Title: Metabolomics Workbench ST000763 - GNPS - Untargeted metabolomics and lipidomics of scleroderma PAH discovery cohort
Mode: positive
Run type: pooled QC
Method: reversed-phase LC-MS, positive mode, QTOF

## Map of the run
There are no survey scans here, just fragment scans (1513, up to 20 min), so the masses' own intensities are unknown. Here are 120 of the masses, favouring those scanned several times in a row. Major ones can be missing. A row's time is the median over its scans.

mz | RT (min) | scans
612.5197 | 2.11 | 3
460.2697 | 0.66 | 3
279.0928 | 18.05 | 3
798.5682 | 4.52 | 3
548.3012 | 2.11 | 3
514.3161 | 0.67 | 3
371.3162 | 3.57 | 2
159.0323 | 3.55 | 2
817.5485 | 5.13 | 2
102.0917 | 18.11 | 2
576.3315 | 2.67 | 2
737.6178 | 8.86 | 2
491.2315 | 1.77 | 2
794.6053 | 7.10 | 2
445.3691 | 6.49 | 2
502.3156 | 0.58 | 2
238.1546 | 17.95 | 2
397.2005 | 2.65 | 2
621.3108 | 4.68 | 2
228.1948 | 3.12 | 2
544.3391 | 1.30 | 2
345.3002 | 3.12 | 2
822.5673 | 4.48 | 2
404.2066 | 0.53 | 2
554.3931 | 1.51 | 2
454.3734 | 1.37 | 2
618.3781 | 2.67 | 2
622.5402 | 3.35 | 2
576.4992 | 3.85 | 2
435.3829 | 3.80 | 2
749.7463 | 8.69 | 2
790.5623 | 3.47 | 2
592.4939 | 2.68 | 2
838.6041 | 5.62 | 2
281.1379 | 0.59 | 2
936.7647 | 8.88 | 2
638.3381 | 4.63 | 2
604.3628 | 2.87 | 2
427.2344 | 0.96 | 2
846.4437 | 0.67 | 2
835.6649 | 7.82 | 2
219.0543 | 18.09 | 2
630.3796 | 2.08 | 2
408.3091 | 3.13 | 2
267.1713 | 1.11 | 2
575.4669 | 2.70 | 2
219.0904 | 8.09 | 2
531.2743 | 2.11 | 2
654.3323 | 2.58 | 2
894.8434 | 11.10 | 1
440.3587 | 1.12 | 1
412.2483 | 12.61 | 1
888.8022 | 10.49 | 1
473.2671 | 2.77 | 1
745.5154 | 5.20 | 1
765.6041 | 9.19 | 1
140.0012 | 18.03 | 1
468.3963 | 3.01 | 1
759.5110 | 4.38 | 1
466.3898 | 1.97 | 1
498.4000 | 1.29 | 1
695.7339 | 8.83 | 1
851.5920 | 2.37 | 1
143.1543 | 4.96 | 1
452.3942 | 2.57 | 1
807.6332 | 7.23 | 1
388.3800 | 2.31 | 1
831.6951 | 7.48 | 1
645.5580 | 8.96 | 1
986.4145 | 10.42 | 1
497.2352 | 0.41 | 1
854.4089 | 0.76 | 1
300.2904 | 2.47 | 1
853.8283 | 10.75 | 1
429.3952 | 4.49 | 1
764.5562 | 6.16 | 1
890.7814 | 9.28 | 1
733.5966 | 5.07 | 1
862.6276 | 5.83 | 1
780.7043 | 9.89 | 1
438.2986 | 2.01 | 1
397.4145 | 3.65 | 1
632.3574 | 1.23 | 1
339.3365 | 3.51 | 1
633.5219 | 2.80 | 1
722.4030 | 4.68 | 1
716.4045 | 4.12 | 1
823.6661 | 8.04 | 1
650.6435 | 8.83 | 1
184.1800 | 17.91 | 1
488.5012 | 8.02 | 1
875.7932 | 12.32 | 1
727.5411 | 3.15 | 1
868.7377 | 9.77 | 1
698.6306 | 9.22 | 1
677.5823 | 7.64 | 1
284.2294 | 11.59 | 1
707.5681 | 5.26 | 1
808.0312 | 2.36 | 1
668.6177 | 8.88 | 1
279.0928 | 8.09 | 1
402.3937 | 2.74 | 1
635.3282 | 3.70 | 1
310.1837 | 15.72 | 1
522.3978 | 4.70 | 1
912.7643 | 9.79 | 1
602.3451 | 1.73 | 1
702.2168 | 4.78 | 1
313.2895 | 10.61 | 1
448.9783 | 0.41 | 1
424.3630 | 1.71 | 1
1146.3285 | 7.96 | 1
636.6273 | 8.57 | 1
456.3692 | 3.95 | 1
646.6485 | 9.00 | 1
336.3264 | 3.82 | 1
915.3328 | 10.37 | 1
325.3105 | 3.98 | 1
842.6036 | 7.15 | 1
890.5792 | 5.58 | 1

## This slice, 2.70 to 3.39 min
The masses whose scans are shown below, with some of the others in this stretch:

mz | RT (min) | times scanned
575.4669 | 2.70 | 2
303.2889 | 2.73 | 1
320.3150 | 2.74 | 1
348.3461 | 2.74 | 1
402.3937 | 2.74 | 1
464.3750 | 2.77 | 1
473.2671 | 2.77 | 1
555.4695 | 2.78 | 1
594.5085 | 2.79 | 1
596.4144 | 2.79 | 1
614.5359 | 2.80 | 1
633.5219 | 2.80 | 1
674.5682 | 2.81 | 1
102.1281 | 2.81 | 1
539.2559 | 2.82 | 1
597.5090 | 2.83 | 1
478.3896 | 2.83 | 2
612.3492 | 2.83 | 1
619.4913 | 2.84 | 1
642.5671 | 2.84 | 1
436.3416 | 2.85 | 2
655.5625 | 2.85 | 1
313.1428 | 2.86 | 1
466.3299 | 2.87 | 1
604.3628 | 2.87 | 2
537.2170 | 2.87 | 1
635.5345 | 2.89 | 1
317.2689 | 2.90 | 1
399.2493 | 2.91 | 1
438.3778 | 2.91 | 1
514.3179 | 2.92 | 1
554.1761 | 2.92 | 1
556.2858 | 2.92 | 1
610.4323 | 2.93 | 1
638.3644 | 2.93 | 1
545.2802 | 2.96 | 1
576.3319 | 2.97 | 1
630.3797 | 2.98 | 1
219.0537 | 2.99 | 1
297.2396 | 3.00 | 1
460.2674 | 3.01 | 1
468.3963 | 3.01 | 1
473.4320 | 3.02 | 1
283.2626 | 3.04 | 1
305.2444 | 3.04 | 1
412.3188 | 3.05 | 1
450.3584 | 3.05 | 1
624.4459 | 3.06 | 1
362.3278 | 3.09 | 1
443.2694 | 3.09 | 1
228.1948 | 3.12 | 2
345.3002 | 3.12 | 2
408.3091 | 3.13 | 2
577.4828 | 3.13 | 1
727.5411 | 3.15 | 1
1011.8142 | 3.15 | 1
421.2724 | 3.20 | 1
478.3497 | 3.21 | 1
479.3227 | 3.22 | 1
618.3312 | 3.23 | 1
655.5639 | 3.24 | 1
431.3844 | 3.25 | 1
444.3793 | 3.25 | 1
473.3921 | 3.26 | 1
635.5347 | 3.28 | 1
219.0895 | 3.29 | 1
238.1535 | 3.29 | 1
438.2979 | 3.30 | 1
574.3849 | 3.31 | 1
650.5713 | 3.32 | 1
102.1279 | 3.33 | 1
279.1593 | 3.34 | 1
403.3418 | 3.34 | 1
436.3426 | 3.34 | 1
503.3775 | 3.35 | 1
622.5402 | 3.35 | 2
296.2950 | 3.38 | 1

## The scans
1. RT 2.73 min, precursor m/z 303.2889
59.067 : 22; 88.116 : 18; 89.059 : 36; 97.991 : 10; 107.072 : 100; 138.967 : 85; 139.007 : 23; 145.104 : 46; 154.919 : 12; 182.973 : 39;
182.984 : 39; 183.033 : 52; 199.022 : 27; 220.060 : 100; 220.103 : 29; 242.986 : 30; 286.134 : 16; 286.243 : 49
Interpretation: The ion is C18H39O3+. This ion alone may not settle the call.

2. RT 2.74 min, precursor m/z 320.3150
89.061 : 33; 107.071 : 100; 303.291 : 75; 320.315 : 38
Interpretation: Tentatively 2-(2-tetradecoxyethoxy)ethanol, CCCCCCCCCCCCCCOCCOCCO or a related isomer (C18H38O3, [M+NH4]+). Confidence 0.62.
Peak formulas, by exact mass: 107.071 C4H11O3+; 303.291 C18H39O3+ (NH3 lost); 320.315 C18H42NO3+ (precursor)

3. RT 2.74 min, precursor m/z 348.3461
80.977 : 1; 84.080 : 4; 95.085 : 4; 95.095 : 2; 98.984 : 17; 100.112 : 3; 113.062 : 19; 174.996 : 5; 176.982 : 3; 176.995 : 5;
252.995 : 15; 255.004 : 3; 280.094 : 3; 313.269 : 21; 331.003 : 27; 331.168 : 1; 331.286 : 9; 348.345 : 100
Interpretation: Fragments with one fitting formula: 100.112 C6H14N+, 95.085 C7H11+, 84.080 C5H10N+. Possible markers: 84.080 (lysine or pipecolate immonium). No formula scored well. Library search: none.

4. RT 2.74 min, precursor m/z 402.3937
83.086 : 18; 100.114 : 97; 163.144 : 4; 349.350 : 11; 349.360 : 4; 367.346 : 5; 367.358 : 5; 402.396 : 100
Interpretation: The ion is C24H52NO3+. This scan alone may not settle the call.

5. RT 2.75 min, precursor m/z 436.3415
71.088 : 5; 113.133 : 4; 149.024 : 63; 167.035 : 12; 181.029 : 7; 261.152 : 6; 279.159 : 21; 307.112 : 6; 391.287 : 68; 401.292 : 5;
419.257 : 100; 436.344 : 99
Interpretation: C26H46NO4+; most likely C26H42O4 as [M+NH4]+. No structure assigned. Confidence 0.88.
Peak formulas, by exact mass: 113.133 C8H17+; 149.024 C8H5O3+; 167.035 C8H7O4+; 279.159 C16H23O4+ (C10H23N lost); 391.287 C24H39O4+ (C2H7N lost); 436.344 C26H46NO4+ (precursor)

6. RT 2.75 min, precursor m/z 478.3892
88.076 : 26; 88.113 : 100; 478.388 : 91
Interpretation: The ion is C29H52NO4+. This scan alone may not settle the call.

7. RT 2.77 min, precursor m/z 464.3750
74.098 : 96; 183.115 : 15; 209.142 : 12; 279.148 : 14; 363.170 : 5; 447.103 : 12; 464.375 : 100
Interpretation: Ion formula probably C28H50NO4+. This scan alone may not settle the call.

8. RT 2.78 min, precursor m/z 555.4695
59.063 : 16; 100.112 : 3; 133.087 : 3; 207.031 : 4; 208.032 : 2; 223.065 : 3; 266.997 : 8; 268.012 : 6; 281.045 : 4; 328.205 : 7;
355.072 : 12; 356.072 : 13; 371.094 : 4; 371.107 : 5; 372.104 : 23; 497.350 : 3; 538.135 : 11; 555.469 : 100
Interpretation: Fragments with one fitting formula: 133.087 C6H13O3+, 100.112 C6H14N+. No formula scored well. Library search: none.

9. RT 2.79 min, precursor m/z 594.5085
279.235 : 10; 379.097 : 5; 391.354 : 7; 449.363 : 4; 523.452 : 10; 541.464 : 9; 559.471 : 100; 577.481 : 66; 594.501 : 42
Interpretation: C36H68NO5+; most likely C36H64O5 as [M+NH4]+. No structure assigned. Confidence 0.85.
Peak formulas, by exact mass: 449.363 C28H49O4+ (C8H19NO lost); 523.452 C36H59O2+; 541.464 C36H61O3+ (2 H2O + NH3 lost); 559.471 C36H63O4+ (H2O + NH3 lost); 577.481 C36H65O5+ (NH3 lost)

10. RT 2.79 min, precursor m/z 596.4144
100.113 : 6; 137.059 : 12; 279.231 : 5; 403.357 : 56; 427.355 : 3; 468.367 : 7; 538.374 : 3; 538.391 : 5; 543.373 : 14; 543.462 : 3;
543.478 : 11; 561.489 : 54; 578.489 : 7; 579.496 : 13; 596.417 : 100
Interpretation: C33H58NO8+; most likely C33H54O8 as [M+NH4]+. No structure assigned.

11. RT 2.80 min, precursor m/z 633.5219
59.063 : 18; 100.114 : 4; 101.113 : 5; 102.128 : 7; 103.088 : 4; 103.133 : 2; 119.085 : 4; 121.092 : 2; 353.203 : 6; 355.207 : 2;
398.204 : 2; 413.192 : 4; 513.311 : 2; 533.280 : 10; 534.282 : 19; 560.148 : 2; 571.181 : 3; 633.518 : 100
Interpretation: Ion formula probably C38H69N2O5+. This ion alone may not settle the call.

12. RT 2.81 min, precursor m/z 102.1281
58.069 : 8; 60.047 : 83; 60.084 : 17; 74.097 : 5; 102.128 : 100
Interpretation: Ion formula probably C6H16N+.

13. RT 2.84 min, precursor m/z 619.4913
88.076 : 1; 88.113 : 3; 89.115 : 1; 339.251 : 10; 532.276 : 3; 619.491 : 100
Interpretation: Ion formula probably C36H68NaO6+. This scan alone may not settle the call. Confidence 0.70.
Peak formulas, by exact mass: 339.251 C18H36NaO4+; 619.491 C36H68NaO6+ (precursor)

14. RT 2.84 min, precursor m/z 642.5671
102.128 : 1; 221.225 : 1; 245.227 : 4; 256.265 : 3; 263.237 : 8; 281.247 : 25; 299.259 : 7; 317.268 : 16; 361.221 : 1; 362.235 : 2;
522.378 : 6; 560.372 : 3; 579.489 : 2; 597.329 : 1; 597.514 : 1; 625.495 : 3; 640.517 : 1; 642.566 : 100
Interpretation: Ion formula probably C38H76NO6+. Confidence 0.62.
Candidates for C38H72O6 [M+NH4]+, with the chance of each: 0.07 4,7-di(decanoyloxy)octyl decanoate, CCCCCCCCCC(=O)OCCCC(CCC(C)OC(=O)CCCCCCCCC)OC(=O)CCCCCCCCC; 0.04 octyl 9,10-di(hexanoyloxy)octadecanoate, CCCCCCCCOC(=O)CCCCCCCC(OC(=O)CCCCC)C(CCCCCCCC)OC(=O)CCCCC; 0.89 not listed
Peak formulas, by exact mass: 245.227 C18H29+; 256.265 C16H34NO+; 263.237 C18H31O+; 281.247 C18H33O2+; 299.259 C18H35O3+; 317.268 C18H37O4+; 642.566 C38H76NO6+ (precursor)

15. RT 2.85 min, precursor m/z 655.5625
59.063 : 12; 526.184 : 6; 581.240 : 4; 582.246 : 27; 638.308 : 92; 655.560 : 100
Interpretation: Ion formula probably C38H75N2O6+. This ion alone may not settle the call.

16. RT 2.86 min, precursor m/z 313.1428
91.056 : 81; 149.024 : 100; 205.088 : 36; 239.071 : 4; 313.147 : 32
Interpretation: The ion is C19H21O4+. This scan alone may not settle the call.

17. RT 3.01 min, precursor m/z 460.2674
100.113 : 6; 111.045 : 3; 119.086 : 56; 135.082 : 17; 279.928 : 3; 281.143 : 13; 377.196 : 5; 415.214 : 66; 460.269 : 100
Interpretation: Ion formula probably C26H38NO6+. Confidence 0.59.
Peak formulas, by exact mass: 100.113 C6H14N+; 119.086 C9H11+; 281.143 C18H19NO2+•; 377.196 C21H29O6+ (C5H9N lost); 415.214 C24H31O6+ (C2H7N lost); 460.269 C26H38NO6+ (precursor)

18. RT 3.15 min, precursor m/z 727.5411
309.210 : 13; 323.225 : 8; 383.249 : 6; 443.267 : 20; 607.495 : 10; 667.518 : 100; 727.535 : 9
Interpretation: Tentative formulas, best first: C38H81O8P2+ 0.09. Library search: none.

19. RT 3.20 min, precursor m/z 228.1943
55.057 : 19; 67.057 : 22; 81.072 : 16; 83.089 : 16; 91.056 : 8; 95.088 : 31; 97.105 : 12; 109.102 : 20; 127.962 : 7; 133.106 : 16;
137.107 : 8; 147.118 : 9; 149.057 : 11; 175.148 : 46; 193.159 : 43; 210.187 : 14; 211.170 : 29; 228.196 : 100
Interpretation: The ion is C13H26NO2+.

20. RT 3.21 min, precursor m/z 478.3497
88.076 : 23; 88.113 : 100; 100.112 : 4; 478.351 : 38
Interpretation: Fragments with one fitting formula: 88.113 C5H14N+, 88.076 C4H10NO+. No formula scored well. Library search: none.

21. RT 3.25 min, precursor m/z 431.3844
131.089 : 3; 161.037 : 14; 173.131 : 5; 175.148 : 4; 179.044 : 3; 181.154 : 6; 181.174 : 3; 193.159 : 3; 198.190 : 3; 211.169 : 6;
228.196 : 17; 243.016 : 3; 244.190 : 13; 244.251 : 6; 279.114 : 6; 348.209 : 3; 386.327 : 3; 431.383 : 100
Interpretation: Neutral losses: C2H7N to 386.327. No formula scored well. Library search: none.

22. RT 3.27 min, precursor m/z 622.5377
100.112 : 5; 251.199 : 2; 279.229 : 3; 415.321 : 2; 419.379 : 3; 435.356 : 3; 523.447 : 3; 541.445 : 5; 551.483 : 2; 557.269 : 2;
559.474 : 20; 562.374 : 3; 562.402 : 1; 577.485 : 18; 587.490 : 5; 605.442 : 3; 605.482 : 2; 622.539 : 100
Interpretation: Ion formula probably C38H72NO5+. This scan alone may not settle the call. Confidence 0.74.
Peak formulas, by exact mass: 551.483 C38H63O2+; 559.474 C36H63O4+; 577.485 C36H65O5+ (C2H7N lost); 622.539 C38H72NO5+ (precursor)

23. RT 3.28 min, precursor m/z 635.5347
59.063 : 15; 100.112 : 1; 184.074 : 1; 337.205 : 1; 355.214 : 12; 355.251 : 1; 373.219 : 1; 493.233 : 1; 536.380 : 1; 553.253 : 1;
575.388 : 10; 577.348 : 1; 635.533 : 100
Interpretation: Ion formula probably C38H71N2O5+. This ion alone may not settle the call.

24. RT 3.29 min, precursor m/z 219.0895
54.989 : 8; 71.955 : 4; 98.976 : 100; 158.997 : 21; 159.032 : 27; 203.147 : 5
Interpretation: Reads as metal adduct ion. Confidence 0.71.

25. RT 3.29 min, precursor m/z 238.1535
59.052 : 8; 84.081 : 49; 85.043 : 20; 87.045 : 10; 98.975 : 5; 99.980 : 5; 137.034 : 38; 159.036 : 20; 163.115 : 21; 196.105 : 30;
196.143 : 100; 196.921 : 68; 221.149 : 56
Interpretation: Neutral losses: C2H2O to 196.143. Fragments with one fitting formula: 84.081 C5H10N+. Possible markers: 84.081 (lysine or pipecolate immonium). No formula scored well. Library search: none.

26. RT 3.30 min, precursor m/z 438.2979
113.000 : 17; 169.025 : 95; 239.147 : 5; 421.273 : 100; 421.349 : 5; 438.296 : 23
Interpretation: Neutral losses: NH3 to 421.273. Tentative formulas, best first: C21H45NO6P+ 0.70; C26H41NNaO3+ 0.22. If right, neutral C21H44NO6P, [M+H]+. Assuming C21H45NO6P+: assigned ions: 421.273 C21H42O6P+, 169.025 C4H10O5P+, 113.000 CH6O4P+. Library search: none.

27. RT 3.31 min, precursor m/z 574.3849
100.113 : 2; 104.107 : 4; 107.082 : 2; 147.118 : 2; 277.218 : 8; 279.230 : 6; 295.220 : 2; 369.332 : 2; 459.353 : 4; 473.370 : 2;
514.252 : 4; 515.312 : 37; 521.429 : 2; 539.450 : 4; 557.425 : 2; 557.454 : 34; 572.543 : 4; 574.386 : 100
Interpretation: The ion is C28H58NNaO7P+. This ion alone may not settle the call.

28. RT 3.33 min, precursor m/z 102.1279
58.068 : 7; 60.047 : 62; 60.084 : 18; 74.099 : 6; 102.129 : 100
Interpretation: Ion formula probably C6H16N+.

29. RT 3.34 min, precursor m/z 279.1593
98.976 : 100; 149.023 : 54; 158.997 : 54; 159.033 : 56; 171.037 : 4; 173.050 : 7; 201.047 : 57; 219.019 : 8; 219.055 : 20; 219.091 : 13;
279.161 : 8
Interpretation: Likely calcium adduct ion: CaC10H27N2O4+. Confidence 0.73.

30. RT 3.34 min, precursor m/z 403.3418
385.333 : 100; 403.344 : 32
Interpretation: Ion formula probably C23H47O5+. This ion alone may not settle the call. Confidence 0.60.
Peak formulas, by exact mass: 385.333 C23H45O4+ (H2O lost); 403.344 C23H47O5+ (precursor)

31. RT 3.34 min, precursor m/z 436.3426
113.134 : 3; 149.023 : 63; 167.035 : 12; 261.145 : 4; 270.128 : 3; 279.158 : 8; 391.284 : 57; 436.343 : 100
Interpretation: C26H46NO4+; most likely C26H42O4 as [M+NH4]+. No structure assigned. This scan alone may not settle the call. Confidence 0.87.
Peak formulas, by exact mass: 149.023 C8H5O3+; 167.035 C8H7O4+; 391.284 C24H39O4+ (C2H7N lost); 436.343 C26H46NO4+ (precursor)

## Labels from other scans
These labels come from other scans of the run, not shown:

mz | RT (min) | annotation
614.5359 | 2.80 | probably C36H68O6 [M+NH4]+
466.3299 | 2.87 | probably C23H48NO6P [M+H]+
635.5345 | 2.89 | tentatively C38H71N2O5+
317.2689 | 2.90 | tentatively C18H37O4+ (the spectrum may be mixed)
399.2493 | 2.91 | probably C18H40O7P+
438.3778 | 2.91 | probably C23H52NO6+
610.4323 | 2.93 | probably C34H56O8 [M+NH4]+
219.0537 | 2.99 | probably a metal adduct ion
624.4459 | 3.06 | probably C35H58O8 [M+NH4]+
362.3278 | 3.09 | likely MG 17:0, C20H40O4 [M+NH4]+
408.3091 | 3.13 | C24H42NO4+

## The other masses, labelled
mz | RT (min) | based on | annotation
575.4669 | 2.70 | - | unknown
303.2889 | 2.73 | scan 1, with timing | probably [M+H]+ of the molecule that gives 320.3150 (tentatively 2-(2-tetradecoxyethoxy)ethanol or an isomer), usually a lab contaminant
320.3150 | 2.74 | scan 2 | tentatively 2-(2-tetradecoxyethoxy)ethanol or an isomer, C18H38O3 [M+NH4]+, usually a lab contaminant
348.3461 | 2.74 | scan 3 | unknown
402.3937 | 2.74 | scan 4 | probably C24H52NO3+
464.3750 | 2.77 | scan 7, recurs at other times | tentatively C28H50NO4+ (perhaps background, or a peak's tail)
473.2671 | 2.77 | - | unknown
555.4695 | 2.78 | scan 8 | unknown
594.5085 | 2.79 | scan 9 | probably C36H64O5 [M+NH4]+
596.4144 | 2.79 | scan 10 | probably C33H54O8 [M+NH4]+
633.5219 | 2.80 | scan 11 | tentatively C38H69N2O5+
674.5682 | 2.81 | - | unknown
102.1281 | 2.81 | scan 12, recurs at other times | tentatively C6H16N+ (perhaps background, or a peak's tail)
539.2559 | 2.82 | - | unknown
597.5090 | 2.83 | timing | probably [M+H]+ of the molecule that gives 614.5359 (C36H68O6)
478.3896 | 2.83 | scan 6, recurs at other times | probably C29H52NO4+ (perhaps background, or a peak's tail)
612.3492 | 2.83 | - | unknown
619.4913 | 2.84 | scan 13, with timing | probably [M+Na]+ of the molecule that gives 614.5359 (C36H68O6)
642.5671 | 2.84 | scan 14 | tentatively C38H76NO6+
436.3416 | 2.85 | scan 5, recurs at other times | probably C26H42O4 [M+NH4]+ (perhaps background, or a peak's tail)
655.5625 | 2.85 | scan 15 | tentatively C38H75N2O6+
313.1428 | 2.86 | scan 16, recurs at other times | probably C19H21O4+ (perhaps background, or a peak's tail)
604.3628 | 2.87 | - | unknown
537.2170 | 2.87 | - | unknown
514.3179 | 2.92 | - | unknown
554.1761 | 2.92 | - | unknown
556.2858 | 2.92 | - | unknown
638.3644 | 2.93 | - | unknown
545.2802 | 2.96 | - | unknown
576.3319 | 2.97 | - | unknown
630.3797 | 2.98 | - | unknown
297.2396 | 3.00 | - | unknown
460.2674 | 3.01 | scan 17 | tentatively C26H38NO6+
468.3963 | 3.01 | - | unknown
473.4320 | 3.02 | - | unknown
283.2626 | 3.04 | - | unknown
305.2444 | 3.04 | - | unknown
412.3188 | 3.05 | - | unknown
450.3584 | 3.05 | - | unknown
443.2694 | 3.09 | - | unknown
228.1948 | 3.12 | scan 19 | probably C13H26NO2+
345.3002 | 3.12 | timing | probably [M+H]+ of the molecule that gives 362.3278 (likely MG 17:0)
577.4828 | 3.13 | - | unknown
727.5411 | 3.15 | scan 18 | unknown
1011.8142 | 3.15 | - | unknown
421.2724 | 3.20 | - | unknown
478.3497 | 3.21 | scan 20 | unknown
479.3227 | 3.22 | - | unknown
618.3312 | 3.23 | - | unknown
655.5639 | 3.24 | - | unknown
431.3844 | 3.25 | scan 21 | unknown
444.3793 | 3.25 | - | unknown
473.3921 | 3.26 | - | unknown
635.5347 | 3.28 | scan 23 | tentatively C38H71N2O5+
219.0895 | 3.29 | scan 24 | probably a metal adduct ion
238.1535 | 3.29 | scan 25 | unknown
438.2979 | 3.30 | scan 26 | unknown
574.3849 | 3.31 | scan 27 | probably C28H58NNaO7P+
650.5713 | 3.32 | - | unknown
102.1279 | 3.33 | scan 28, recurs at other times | tentatively C6H16N+ (perhaps background, or a peak's tail)
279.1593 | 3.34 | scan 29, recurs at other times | probably a calcium adduct ion (perhaps background, or a peak's tail)
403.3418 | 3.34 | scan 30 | tentatively C23H47O5+
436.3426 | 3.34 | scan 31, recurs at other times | probably C26H42O4 [M+NH4]+ (perhaps background, or a peak's tail)
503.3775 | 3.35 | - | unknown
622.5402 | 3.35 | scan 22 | tentatively C38H72NO5+
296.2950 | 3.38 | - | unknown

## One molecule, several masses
- At 2.74 min, 2 masses probably come from one molecule, tentatively 2-(2-tetradecoxyethoxy)ethanol or an isomer (C18H38O3), usually a lab contaminant: 320.3150 [M+NH4]+ and 303.2889 [M+H]+.
- At 2.80 min, 3 masses probably come from one molecule, C36H68O6: 614.5359 [M+NH4]+, 597.5090 [M+H]+ and 619.4913 [M+Na]+.
- At 3.09 min, 2 masses probably come from one molecule, likely MG 17:0 (C20H40O4): 362.3278 [M+NH4]+ and 345.3002 [M+H]+.